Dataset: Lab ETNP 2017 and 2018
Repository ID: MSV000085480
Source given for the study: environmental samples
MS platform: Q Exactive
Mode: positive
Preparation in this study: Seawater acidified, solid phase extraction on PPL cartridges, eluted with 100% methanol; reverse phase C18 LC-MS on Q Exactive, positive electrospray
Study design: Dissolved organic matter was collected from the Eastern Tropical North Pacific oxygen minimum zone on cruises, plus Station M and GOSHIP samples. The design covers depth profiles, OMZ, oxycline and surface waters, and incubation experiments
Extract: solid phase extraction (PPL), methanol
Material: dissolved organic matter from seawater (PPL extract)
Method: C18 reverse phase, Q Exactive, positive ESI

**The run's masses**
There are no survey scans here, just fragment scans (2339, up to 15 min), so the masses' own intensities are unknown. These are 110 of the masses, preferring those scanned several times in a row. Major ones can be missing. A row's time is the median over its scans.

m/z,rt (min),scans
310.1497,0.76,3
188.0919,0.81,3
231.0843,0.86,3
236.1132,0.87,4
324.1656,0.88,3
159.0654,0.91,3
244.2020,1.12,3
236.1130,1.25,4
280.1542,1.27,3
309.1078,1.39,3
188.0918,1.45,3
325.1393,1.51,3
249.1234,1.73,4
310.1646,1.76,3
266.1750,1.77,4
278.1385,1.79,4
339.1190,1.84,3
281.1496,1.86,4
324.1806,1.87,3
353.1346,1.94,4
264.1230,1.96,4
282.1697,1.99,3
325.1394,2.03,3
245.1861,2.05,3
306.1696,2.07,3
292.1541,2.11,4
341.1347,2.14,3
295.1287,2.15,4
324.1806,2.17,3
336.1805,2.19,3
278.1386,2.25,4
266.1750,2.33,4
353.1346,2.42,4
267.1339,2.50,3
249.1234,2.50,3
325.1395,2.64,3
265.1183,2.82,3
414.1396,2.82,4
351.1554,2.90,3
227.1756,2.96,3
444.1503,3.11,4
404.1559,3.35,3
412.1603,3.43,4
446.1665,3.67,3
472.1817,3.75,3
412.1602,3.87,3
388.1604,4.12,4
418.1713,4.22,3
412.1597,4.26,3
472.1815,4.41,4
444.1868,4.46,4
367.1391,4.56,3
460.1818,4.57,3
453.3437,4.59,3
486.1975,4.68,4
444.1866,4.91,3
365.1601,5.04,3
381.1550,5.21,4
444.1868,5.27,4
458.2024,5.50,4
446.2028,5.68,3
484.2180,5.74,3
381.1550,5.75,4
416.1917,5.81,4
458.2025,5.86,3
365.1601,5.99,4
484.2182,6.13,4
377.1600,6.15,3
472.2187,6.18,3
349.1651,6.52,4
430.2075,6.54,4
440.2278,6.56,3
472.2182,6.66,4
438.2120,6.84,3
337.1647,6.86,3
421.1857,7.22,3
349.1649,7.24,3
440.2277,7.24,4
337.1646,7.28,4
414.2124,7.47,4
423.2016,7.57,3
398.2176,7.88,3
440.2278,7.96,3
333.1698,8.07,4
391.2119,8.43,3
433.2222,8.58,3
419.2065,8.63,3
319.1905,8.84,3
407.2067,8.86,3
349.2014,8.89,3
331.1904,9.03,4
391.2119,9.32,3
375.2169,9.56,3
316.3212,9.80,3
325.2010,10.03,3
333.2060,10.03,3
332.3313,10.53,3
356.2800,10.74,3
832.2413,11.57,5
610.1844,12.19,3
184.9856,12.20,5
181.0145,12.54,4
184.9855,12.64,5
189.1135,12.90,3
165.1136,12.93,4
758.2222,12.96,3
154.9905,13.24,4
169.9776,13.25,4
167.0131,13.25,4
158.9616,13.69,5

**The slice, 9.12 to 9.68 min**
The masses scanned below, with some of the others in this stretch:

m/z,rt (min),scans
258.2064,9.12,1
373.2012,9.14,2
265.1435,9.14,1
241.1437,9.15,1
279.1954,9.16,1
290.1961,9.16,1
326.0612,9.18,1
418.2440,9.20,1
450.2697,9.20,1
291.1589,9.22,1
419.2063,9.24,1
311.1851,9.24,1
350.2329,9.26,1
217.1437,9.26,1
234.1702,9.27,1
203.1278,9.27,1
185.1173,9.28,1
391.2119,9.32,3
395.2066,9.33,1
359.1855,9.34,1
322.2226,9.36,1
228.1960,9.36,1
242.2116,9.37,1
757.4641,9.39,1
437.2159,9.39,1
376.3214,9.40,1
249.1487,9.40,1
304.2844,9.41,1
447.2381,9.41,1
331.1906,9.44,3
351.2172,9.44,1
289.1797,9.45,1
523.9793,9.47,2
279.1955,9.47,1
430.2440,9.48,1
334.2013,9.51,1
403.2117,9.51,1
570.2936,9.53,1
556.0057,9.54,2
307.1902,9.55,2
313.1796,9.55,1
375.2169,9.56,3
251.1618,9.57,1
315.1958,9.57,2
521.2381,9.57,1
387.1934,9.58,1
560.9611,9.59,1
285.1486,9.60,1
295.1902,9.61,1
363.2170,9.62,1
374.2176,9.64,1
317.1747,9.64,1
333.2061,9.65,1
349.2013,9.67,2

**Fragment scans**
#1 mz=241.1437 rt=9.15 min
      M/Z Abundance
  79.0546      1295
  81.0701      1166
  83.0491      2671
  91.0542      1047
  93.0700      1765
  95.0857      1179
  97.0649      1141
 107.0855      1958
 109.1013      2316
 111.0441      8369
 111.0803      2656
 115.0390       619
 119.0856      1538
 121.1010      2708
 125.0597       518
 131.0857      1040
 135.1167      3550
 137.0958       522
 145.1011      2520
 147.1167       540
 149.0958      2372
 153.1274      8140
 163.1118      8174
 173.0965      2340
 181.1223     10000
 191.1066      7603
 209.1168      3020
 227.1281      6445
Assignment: Ion C13H21O4+, likely [M+H]+ of C13H20O4; structure open.
Chance of each structure for C13H20O4 [M+H]+: methyl 7-(3-hydroxy-5-oxocyclopenten-1-yl)heptanoate, COC(=O)CCCCCCC1=CC(O)CC1=O 0.09; methyl 7-(2,5-dioxocyclopentyl)heptanoate, COC(=O)CCCCCCC1C(=O)CCC1=O 0.09; methyl 7-(2-methyl-5-oxo-2H-furan-4-yl)heptanoate, COC(=O)CCCCCCC1=CC(C)OC1=O 0.04; methyl 7-(4-hydroxy-5-oxocyclopenten-1-yl)heptanoate, COC(=O)CCCCCCC1=CCC(O)C1=O 0.04; something else 0.74
Peak formulas, by exact mass: m/z 79.0546 C6H7+; m/z 81.0701 C6H9+; m/z 83.0491 C5H7O+; m/z 91.0542 C7H7+; m/z 93.0700 C7H9+; m/z 95.0857 C7H11+; m/z 97.0649 C6H9O+; m/z 107.0855 C8H11+; m/z 109.1013 C8H13+; m/z 111.0441 C6H7O2+; m/z 111.0803 C7H11O+; m/z 115.0390 C5H7O3+; m/z 119.0856 C9H11+; m/z 121.1010 C9H13+; m/z 125.0597 C7H9O2+; m/z 131.0857 C10H11+; m/z 135.1167 C10H15+; m/z 137.0958 C9H13O+; m/z 145.1011 C11H13+; m/z 147.1167 C11H15+ loss of C2H6O4; m/z 149.0958 C10H13O+ loss of C3H8O3; m/z 153.1274 C10H17O+ loss of C3H4O3; m/z 163.1118 C11H15O+ loss of C2H6O3; m/z 173.0965 C12H13O+; m/z 181.1223 C11H17O2+ loss of C2H4O2; m/z 191.1066 C12H15O2+; m/z 209.1168 C12H17O3+ loss of CH4O; m/z 227.1281 C12H19O4+ loss of CH2

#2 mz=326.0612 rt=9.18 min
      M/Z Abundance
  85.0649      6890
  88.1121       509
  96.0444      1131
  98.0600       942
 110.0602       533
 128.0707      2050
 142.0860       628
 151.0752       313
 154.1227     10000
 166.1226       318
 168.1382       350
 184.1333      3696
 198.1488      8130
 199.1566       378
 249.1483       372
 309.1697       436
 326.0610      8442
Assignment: By mass alone: 128.0707 C6H10NO2+, 110.0602 C6H8NO+, 96.0444 C5H6NO+, 88.1121 C5H14N+, 85.0649 C5H9O+. Formula: undetermined. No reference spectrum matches.

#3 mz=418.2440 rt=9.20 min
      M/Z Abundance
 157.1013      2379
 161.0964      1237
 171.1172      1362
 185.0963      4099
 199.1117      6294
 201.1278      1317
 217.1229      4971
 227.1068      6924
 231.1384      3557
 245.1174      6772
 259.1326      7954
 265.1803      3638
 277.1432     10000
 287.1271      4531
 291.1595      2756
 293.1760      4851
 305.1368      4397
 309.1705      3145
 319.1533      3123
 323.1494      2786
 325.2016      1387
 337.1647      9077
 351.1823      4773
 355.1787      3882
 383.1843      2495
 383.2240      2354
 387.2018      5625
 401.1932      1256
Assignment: Ion C20H36NO8+, likely [M+NH4]+ of C20H32O8; structure open.
Peak formulas, by exact mass: m/z 157.1013 C12H13+; m/z 161.0964 C11H13O+; m/z 171.1172 C13H15+; m/z 185.0963 C13H13O+; m/z 199.1117 C14H15O+; m/z 201.1278 C14H17O+; m/z 217.1229 C14H17O2+; m/z 227.1068 C15H15O2+; m/z 265.1803 C16H25O3+; m/z 287.1271 C17H19O4+; m/z 291.1595 C17H23O4+; m/z 293.1760 C17H25O4+; m/z 309.1705 C17H25O5+; m/z 319.1533 C18H23O5+; m/z 323.1494 C17H23O6+; m/z 325.2016 C18H29O5+ loss of C2H7NO3; m/z 337.1647 C18H25O6+; m/z 387.2018 C19H31O8+ loss of CH5N

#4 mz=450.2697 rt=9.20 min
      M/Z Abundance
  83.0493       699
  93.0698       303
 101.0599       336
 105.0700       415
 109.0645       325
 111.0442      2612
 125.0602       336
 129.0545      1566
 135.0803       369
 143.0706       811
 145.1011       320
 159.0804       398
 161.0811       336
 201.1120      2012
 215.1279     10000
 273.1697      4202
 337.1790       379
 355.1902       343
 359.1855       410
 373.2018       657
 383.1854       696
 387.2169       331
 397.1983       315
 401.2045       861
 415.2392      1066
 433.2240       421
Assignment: Ion C21H40NO9+, likely [M+NH4]+ of C21H36O9; structure open.
Peak formulas, by exact mass: m/z 83.0493 C5H7O+; m/z 105.0700 C8H9+; m/z 111.0442 C6H7O2+; m/z 129.0545 C6H9O3+; m/z 143.0706 C7H11O3+; m/z 201.1120 C10H17O4+; m/z 215.1279 C11H19O4+; m/z 273.1697 C14H25O5+

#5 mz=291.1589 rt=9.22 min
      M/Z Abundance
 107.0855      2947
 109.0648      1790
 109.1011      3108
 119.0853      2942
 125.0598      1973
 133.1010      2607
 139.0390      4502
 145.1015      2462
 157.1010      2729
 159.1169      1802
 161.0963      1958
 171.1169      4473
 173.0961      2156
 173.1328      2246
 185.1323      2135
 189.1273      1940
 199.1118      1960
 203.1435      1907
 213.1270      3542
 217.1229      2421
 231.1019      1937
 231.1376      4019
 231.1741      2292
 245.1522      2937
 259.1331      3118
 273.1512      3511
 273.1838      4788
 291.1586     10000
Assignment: Ion formula C17H23O4+; adduct and structure open.
Peak formulas, by exact mass: m/z 107.0855 C8H11+; m/z 109.0648 C7H9O+; m/z 109.1011 C8H13+; m/z 119.0853 C9H11+; m/z 125.0598 C7H9O2+; m/z 133.1010 C10H13+; m/z 139.0390 C7H7O3+; m/z 145.1015 C11H13+; m/z 157.1010 C12H13+; m/z 159.1169 C12H15+; m/z 161.0963 C11H13O+; m/z 171.1169 C13H15+; m/z 173.0961 C12H13O+; m/z 173.1328 C13H17+; m/z 185.1323 C14H17+; m/z 189.1273 C13H17O+; m/z 199.1118 C14H15O+ loss of C3H8O3; m/z 203.1435 C14H19O+ loss of C3H4O3; m/z 213.1270 C15H17O+ loss of C2H6O3; m/z 217.1229 C14H17O2+ loss of C3H6O2; m/z 231.1019 C14H15O3+ loss of C3H8O; m/z 231.1376 C15H19O2+ loss of C2H4O2; m/z 259.1331 C16H19O3+ loss of CH4O; m/z 291.1586 precursor

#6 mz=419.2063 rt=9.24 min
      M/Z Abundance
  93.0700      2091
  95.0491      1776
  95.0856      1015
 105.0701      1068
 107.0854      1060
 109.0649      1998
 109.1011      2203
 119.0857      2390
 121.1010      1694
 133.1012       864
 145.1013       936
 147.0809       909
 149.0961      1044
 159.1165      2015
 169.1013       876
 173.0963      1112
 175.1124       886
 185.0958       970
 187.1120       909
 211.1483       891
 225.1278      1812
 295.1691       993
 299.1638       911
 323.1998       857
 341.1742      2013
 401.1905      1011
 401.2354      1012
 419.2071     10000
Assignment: Ion formula probably C23H31O7+.
Peak formulas, by exact mass: m/z 93.0700 C7H9+; m/z 95.0491 C6H7O+; m/z 95.0856 C7H11+; m/z 105.0701 C8H9+; m/z 107.0854 C8H11+; m/z 109.0649 C7H9O+; m/z 109.1011 C8H13+; m/z 119.0857 C9H11+; m/z 121.1010 C9H13+; m/z 133.1012 C10H13+; m/z 145.1013 C11H13+; m/z 147.0809 C10H11O+; m/z 149.0961 C10H13O+; m/z 159.1165 C12H15+; m/z 169.1013 C13H13+; m/z 173.0963 C12H13O+; m/z 175.1124 C12H15O+; m/z 185.0958 C13H13O+; m/z 187.1120 C13H15O+; m/z 211.1483 C16H19+; m/z 225.1278 C16H17O+; m/z 295.1691 C20H23O2+; m/z 299.1638 C19H23O3+; m/z 323.1998 C22H27O2+ loss of CH4O5; m/z 341.1742 C21H25O4+ loss of C2H6O3; m/z 419.2071 precursor

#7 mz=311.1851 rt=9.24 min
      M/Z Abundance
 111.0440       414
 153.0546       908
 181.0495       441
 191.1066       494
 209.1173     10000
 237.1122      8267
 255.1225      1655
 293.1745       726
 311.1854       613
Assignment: Ion C17H27O5+, likely [M+H]+ of C17H26O5; structure open.
Peak formulas, by exact mass: m/z 111.0440 C6H7O2+; m/z 153.0546 C8H9O3+; m/z 181.0495 C9H9O4+; m/z 191.1066 C12H15O2+; m/z 209.1173 C12H17O3+; m/z 237.1122 C13H17O4+ loss of C4H10O; m/z 255.1225 C13H19O5+ loss of C4H8; m/z 293.1745 C17H25O4+ loss of H2O; m/z 311.1854 precursor

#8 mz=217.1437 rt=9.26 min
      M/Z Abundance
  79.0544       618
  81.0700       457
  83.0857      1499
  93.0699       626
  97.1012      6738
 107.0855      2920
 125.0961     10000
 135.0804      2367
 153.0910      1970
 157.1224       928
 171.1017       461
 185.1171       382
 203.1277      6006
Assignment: [M+H]+ of C11H20O4, probably Dimethyl azelate, COC(=O)CCCCCCCC(=O)OC.
Chance of each structure for C11H20O4 [M+H]+: Dimethyl azelate, COC(=O)CCCCCCCC(=O)OC 0.71; 10-Methoxy-10-oxodecanoic acid, COC(=O)CCCCCCCCC(=O)O 0.04; something else 0.25
Peak formulas, by exact mass: m/z 79.0544 C6H7+; m/z 81.0700 C6H9+; m/z 83.0857 C6H11+; m/z 93.0699 C7H9+; m/z 97.1012 C7H13+; m/z 107.0855 C8H11+; m/z 125.0961 C8H13O+ loss of C3H8O3; m/z 135.0804 C9H11O+; m/z 153.0910 C9H13O2+; m/z 157.1224 C9H17O2+ from *CCCCCCCC(=O)OC; m/z 171.1017 C9H15O3+ loss of C2H6O; m/z 203.1277 C10H19O4+ loss of CH2

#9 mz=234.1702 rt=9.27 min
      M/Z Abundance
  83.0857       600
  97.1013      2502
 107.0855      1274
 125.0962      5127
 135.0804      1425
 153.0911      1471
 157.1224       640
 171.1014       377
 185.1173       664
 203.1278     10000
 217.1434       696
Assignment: Appears at about the same time as scan 8, and the two masses fit one molecule, C11H20O4, as [M+H]+ there and [M+NH4]+ here. Tentatively Dimethyl azelate, COC(=O)CCCCCCCC(=O)OC (C11H20O4, [M+NH4]+).
Chance of each structure for C11H20O4 [M+NH4]+: Dimethyl azelate, COC(=O)CCCCCCCC(=O)OC 0.52; 10-Methoxy-10-oxodecanoic acid, COC(=O)CCCCCCCCC(=O)O 0.06; something else 0.42
Peak formulas, by exact mass: m/z 83.0857 C6H11+; m/z 97.1013 C7H13+; m/z 107.0855 C8H11+; m/z 125.0962 C8H13O+; m/z 135.0804 C9H11O+; m/z 153.0911 C9H13O2+; m/z 157.1224 C9H17O2+ loss of C2H7NO2; m/z 185.1173 C10H17O3+; m/z 203.1278 C10H19O4+ loss of CH5N; m/z 217.1434 C11H21O4+ loss of NH3

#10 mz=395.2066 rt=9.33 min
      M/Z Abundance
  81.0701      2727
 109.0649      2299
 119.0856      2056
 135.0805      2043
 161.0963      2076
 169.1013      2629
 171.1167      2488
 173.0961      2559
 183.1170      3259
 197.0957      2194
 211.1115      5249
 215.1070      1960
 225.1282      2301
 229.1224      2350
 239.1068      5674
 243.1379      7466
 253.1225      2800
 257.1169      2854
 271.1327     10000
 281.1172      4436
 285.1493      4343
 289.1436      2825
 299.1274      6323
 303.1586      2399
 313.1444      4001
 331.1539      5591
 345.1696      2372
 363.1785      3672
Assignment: Likely calcium adduct ion: CaC15H35N2O7+.

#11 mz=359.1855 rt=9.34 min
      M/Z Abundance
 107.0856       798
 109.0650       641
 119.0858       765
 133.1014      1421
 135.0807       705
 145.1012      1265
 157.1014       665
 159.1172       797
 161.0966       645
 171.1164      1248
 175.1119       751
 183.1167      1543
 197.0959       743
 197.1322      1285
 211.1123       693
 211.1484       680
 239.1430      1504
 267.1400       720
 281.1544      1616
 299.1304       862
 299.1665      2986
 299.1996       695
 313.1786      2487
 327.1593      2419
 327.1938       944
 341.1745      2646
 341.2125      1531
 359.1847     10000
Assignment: Ion formula C21H27O5+; adduct and structure open.
Peak formulas, by exact mass: m/z 107.0856 C8H11+; m/z 109.0650 C7H9O+; m/z 119.0858 C9H11+; m/z 133.1014 C10H13+; m/z 135.0807 C9H11O+; m/z 145.1012 C11H13+; m/z 157.1014 C12H13+; m/z 159.1172 C12H15+; m/z 161.0966 C11H13O+; m/z 171.1164 C13H15+; m/z 175.1119 C12H15O+; m/z 183.1167 C14H15+; m/z 197.0959 C14H13O+; m/z 197.1322 C15H17+; m/z 211.1123 C15H15O+; m/z 211.1484 C16H19+; m/z 239.1430 C17H19O+; m/z 281.1544 C19H21O2+ loss of C2H6O3; m/z 313.1786 C20H25O3+ loss of CH2O2; m/z 327.1593 C20H23O4+ loss of CH4O; m/z 341.1745 C21H25O4+ loss of H2O; m/z 359.1847 precursor

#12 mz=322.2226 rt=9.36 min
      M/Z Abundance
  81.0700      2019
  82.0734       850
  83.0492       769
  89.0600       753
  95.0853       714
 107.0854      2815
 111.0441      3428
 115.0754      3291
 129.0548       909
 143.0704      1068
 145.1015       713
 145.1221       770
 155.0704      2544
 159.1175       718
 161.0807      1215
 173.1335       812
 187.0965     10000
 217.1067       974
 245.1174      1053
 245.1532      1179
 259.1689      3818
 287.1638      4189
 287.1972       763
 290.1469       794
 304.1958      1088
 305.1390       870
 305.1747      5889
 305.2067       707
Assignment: Ion formula C15H32NO6+; adduct and structure open. A better scan would help confirm this. Some main peaks are unassigned, so the spectrum may be mixed.

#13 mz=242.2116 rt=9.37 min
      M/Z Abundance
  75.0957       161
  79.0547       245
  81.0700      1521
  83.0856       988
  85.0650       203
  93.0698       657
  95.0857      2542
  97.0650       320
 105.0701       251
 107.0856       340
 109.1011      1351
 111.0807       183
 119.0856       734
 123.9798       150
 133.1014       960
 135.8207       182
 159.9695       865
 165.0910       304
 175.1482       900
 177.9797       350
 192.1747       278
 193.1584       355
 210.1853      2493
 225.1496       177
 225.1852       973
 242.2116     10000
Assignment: Tentatively methyl (Z)-13-aminotridec-8-enoate, COC(=O)CCCCCCC=CCCCCN or a related isomer (C14H27NO2, [M+H]+).
Peak formulas, by exact mass: m/z 79.0547 C6H7+; m/z 81.0700 C6H9+; m/z 83.0856 C6H11+; m/z 85.0650 C5H9O+; m/z 93.0698 C7H9+; m/z 95.0857 C7H11+; m/z 97.0650 C6H9O+; m/z 105.0701 C8H9+; m/z 107.0856 C8H11+; m/z 109.1011 C8H13+; m/z 111.0807 C7H11O+; m/z 119.0856 C9H11+; m/z 133.1014 C10H13+; m/z 175.1482 C13H19+; m/z 192.1747 C13H22N+; m/z 193.1584 C13H21O+; m/z 210.1853 C13H24NO+ loss of CH4O; m/z 225.1852 C14H25O2+ loss of NH3; m/z 242.2116 precursor

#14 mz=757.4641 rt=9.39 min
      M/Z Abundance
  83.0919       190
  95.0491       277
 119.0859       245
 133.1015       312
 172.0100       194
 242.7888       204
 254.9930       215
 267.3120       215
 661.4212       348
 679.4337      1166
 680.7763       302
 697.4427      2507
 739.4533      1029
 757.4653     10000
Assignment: Ion C42H65N2O10+, likely [M+H]+ of C42H64N2O10; structure open.
Chance of each structure for C42H64N2O10 [M+H]+: CNCCNCC1(O)C2OC(=O)C=C2C2C(CC3(O)C2(C)CCC2C3(O)CC3CC(C(C)C4CCCC4)CCC4C(O)CCC2(C=O)C34OC(C)=O)C1O (in silico) 0.05; CNCCNCC1(O)C2OC(=O)C=C2C2C(CC3(OC(C)=O)C2(C)CCC2C3(O)CC3CC(C(C)C4CCCC4)CCC4C(O)CCC2(C=O)C34O)C1O (in silico) 0.03; CNCCNCC1(O)C2OC(=O)C=C2C2C(CC3(O)C2(C)CCC2C3(O)CC3CC(C(C)C4CCCC4)CCC4C(OC(C)=O)CCC2(C=O)C34O)C1O (in silico) 0.03; something else 0.89
Peak formulas, by exact mass: m/z 95.0491 C6H7O+; m/z 119.0859 C9H11+; m/z 133.1015 C10H13+; m/z 661.4212 C40H57N2O6+; m/z 679.4337 C40H59N2O7+ loss of C2H6O3; m/z 697.4427 C40H61N2O8+ loss of C2H4O2; m/z 739.4533 C42H63N2O9+ loss of H2O; m/z 757.4653 precursor

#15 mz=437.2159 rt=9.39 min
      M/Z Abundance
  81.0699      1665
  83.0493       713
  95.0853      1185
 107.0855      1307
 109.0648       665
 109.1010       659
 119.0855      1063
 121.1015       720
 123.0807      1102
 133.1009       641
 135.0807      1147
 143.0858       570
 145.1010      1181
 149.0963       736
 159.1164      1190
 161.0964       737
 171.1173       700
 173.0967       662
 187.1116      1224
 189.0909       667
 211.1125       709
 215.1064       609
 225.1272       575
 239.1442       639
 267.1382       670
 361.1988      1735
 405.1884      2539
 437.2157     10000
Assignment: Ion C23H33O8+, likely [M+H]+ of C23H32O8; structure open. A better scan would help confirm this.
Peak formulas, by exact mass: m/z 81.0699 C6H9+; m/z 83.0493 C5H7O+; m/z 95.0853 C7H11+; m/z 107.0855 C8H11+; m/z 109.0648 C7H9O+; m/z 109.1010 C8H13+; m/z 119.0855 C9H11+; m/z 121.1015 C9H13+; m/z 123.0807 C8H11O+; m/z 133.1009 C10H13+; m/z 135.0807 C9H11O+; m/z 143.0858 C11H11+; m/z 145.1010 C11H13+; m/z 149.0963 C10H13O+; m/z 159.1164 C12H15+; m/z 161.0964 C11H13O+; m/z 171.1173 C13H15+; m/z 173.0967 C12H13O+; m/z 187.1116 C13H15O+; m/z 189.0909 C12H13O2+; m/z 211.1125 C15H15O+; m/z 215.1064 C14H15O2+; m/z 225.1272 C16H17O+; m/z 239.1442 C17H19O+; m/z 437.2157 precursor

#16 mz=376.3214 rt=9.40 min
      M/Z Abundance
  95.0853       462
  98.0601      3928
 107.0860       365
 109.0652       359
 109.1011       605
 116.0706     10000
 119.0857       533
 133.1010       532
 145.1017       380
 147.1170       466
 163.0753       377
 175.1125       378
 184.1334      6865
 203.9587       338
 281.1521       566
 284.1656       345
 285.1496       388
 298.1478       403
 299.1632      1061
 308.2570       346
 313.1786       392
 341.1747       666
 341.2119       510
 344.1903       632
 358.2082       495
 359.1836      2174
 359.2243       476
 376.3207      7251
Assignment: Ion C24H42NO2+, likely [M+H]+ of C24H41NO2; structure open.
Peak formulas, by exact mass: m/z 95.0853 C7H11+; m/z 98.0601 C5H8NO+; m/z 109.1011 C8H13+; m/z 116.0706 C5H10NO2+; m/z 119.0857 C9H11+; m/z 133.1010 C10H13+; m/z 147.1170 C11H15+; m/z 184.1334 C10H18NO2+; m/z 376.3207 precursor

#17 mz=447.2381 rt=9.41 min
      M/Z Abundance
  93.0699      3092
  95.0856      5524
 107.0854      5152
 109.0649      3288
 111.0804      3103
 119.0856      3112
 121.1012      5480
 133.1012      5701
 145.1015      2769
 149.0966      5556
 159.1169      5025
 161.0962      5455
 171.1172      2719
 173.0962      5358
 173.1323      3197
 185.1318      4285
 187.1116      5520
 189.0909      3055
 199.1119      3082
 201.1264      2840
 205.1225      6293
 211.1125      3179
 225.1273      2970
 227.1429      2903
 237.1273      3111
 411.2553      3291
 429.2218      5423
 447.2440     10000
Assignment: Ion formula C25H35O7+; adduct and structure open.
Chance of each structure for C25H34O7 [M+H]+: Atranone B, COC1=C(C(C)C)C2CC=C(C)C3OC(C)(O)C4C(=O)OC(=C(C)CCC2(C)OC1=O)C34 0.07; C=C1C2CCC3(C)C(C(C)=O)OC(=O)CC13OC1CC(=O)C(C)(C)C(CC(=O)OC)C12C 0.06; something else 0.87
Peak formulas, by exact mass: m/z 93.0699 C7H9+; m/z 95.0856 C7H11+; m/z 107.0854 C8H11+; m/z 109.0649 C7H9O+; m/z 111.0804 C7H11O+; m/z 119.0856 C9H11+; m/z 121.1012 C9H13+; m/z 133.1012 C10H13+; m/z 145.1015 C11H13+; m/z 149.0966 C10H13O+; m/z 159.1169 C12H15+; m/z 161.0962 C11H13O+; m/z 171.1172 C13H15+; m/z 173.0962 C12H13O+; m/z 173.1323 C13H17+; m/z 185.1318 C14H17+; m/z 187.1116 C13H15O+; m/z 189.0909 C12H13O2+; m/z 199.1119 C14H15O+; m/z 201.1264 C14H17O+; m/z 205.1225 C13H17O2+; m/z 211.1125 C15H15O+; m/z 225.1273 C16H17O+; m/z 227.1429 C16H19O+; m/z 237.1273 C17H17O+

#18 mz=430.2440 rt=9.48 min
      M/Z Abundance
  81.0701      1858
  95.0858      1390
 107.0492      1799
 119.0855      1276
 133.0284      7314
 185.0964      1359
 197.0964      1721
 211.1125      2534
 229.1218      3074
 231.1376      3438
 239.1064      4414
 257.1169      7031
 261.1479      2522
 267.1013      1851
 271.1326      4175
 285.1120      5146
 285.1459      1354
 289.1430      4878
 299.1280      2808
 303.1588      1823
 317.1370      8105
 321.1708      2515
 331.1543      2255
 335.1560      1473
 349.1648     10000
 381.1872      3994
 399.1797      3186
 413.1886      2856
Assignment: Ion C21H36NO8+, likely [M+NH4]+ of C21H32O8; structure open.
Peak formulas, by exact mass: m/z 81.0701 C6H9+; m/z 95.0858 C7H11+; m/z 107.0492 C7H7O+; m/z 119.0855 C9H11+; m/z 133.0284 C8H5O2+; m/z 185.0964 C13H13O+; m/z 197.0964 C14H13O+; m/z 211.1125 C15H15O+; m/z 229.1218 C15H17O2+; m/z 231.1376 C15H19O2+; m/z 299.1280 C18H19O4+; m/z 303.1588 C18H23O4+; m/z 317.1370 C18H21O5+; m/z 321.1708 C18H25O5+; m/z 331.1543 C19H23O5+; m/z 349.1648 C19H25O6+

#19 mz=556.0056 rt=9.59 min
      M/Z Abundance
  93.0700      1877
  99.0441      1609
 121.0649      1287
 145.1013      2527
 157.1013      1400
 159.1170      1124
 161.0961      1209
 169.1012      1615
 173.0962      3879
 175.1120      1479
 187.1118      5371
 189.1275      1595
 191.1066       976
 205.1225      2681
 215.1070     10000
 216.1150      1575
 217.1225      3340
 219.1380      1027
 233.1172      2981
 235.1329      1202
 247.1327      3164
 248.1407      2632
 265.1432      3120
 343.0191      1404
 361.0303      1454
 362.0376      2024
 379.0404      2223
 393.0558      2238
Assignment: By mass alone: 169.1012 C13H13+, 159.1170 C12H15+, 157.1013 C12H13+, 145.1013 C11H13+, 121.0649 C8H9O+, 99.0441 C5H7O2+, 93.0700 C7H9+. Formula: undetermined. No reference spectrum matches.

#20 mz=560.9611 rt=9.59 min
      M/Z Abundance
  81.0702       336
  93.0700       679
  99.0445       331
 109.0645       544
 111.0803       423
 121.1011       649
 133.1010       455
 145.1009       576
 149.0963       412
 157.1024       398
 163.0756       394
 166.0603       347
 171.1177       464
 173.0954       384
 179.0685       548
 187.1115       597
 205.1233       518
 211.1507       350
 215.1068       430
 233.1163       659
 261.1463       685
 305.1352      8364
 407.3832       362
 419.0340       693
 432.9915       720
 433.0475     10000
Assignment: By mass alone: 145.1009 C11H13+, 121.1011 C9H13+, 93.0700 C7H9+. Formula: undetermined. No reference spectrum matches.

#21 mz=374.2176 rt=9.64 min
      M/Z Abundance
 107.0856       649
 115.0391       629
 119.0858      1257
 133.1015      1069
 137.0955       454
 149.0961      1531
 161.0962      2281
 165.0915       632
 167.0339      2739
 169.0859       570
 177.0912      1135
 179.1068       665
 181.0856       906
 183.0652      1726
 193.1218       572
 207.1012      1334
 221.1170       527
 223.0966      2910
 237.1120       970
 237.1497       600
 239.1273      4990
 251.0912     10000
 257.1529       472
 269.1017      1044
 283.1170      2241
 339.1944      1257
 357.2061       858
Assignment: Ion C18H32NO7+, likely [M+NH4]+ of C18H28O7; structure open. Some main peaks are unassigned, so the spectrum may be mixed.

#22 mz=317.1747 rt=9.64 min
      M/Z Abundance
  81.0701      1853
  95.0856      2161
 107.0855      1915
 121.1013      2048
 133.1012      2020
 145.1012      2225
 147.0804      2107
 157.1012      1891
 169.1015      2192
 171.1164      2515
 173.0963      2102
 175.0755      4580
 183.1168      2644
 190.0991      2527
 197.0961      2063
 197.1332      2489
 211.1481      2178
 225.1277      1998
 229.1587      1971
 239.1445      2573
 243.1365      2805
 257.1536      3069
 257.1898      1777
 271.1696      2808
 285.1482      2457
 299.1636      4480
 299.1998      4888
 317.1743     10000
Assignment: Ion formula C19H25O4+; adduct and structure open.
Peak formulas, by exact mass: m/z 81.0701 C6H9+; m/z 95.0856 C7H11+; m/z 107.0855 C8H11+; m/z 121.1013 C9H13+; m/z 133.1012 C10H13+; m/z 145.1012 C11H13+; m/z 147.0804 C10H11O+; m/z 157.1012 C12H13+; m/z 169.1015 C13H13+; m/z 171.1164 C13H15+; m/z 173.0963 C12H13O+; m/z 175.0755 C11H11O2+; m/z 183.1168 C14H15+; m/z 190.0991 C12H14O2+•; m/z 197.0961 C14H13O+; m/z 197.1332 C15H17+; m/z 211.1481 C16H19+; m/z 225.1277 C16H17O+ loss of C3H8O3; m/z 229.1587 C16H21O+ loss of C3H4O3; m/z 257.1536 C17H21O2+ loss of C2H4O2; m/z 271.1696 C18H23O2+ loss of CH2O2; m/z 285.1482 C18H21O3+ loss of CH4O; m/z 299.1636 C19H23O3+ loss of H2O; m/z 317.1743 precursor

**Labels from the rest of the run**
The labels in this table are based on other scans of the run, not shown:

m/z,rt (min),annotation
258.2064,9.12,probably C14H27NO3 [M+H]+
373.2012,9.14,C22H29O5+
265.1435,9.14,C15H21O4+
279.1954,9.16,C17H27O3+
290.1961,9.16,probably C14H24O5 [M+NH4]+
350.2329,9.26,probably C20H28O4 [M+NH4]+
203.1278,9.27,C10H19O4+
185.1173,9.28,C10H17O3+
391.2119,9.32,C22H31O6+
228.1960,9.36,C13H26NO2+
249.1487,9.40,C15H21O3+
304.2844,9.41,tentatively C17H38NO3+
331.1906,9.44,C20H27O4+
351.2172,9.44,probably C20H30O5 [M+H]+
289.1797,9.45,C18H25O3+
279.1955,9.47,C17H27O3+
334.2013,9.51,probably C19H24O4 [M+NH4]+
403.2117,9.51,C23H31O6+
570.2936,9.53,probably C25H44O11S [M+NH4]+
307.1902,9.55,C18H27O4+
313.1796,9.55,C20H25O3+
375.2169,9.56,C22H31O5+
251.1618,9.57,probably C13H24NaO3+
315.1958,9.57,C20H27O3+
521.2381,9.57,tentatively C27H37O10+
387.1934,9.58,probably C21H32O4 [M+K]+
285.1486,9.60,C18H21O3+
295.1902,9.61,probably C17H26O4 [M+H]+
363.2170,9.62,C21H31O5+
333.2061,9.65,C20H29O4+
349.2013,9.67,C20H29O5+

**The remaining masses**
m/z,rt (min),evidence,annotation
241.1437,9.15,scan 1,probably C13H20O4 [M+H]+
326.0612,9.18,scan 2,not assigned
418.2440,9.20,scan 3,probably C20H32O8 [M+NH4]+
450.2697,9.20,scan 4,probably C21H36O9 [M+NH4]+
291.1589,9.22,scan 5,C17H23O4+
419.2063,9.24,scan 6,tentatively C23H31O7+
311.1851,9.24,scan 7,probably C17H26O5 [M+H]+
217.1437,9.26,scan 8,"likely Dimethyl azelate, C11H20O4 [M+H]+"
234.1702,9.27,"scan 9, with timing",probably [M+NH4]+ of the molecule that gives 217.1437 (likely Dimethyl azelate)
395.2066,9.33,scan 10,probably a calcium adduct ion
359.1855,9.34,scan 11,C21H27O5+
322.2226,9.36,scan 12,probably C15H32NO6+ (the spectrum may be mixed)
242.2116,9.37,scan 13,"tentatively methyl (Z)-13-aminotridec-8-enoate or an isomer, C14H27NO2 [M+H]+"
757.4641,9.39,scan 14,probably C42H64N2O10 [M+H]+
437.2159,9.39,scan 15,probably C23H32O8 [M+H]+
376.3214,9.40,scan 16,probably C24H41NO2 [M+H]+
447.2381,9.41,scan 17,C25H35O7+
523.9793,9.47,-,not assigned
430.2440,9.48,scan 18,probably C21H32O8 [M+NH4]+
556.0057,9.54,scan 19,not assigned
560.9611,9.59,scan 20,not assigned
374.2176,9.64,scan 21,probably C18H28O7 [M+NH4]+ (the spectrum may be mixed)
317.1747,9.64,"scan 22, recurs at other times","C19H25O4+ (perhaps background, or a peak's tail)"

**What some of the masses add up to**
- At 9.26 min, 2 masses probably come from one molecule, likely Dimethyl azelate (C11H20O4): 217.1437 [M+H]+ and 234.1702 [M+NH4]+.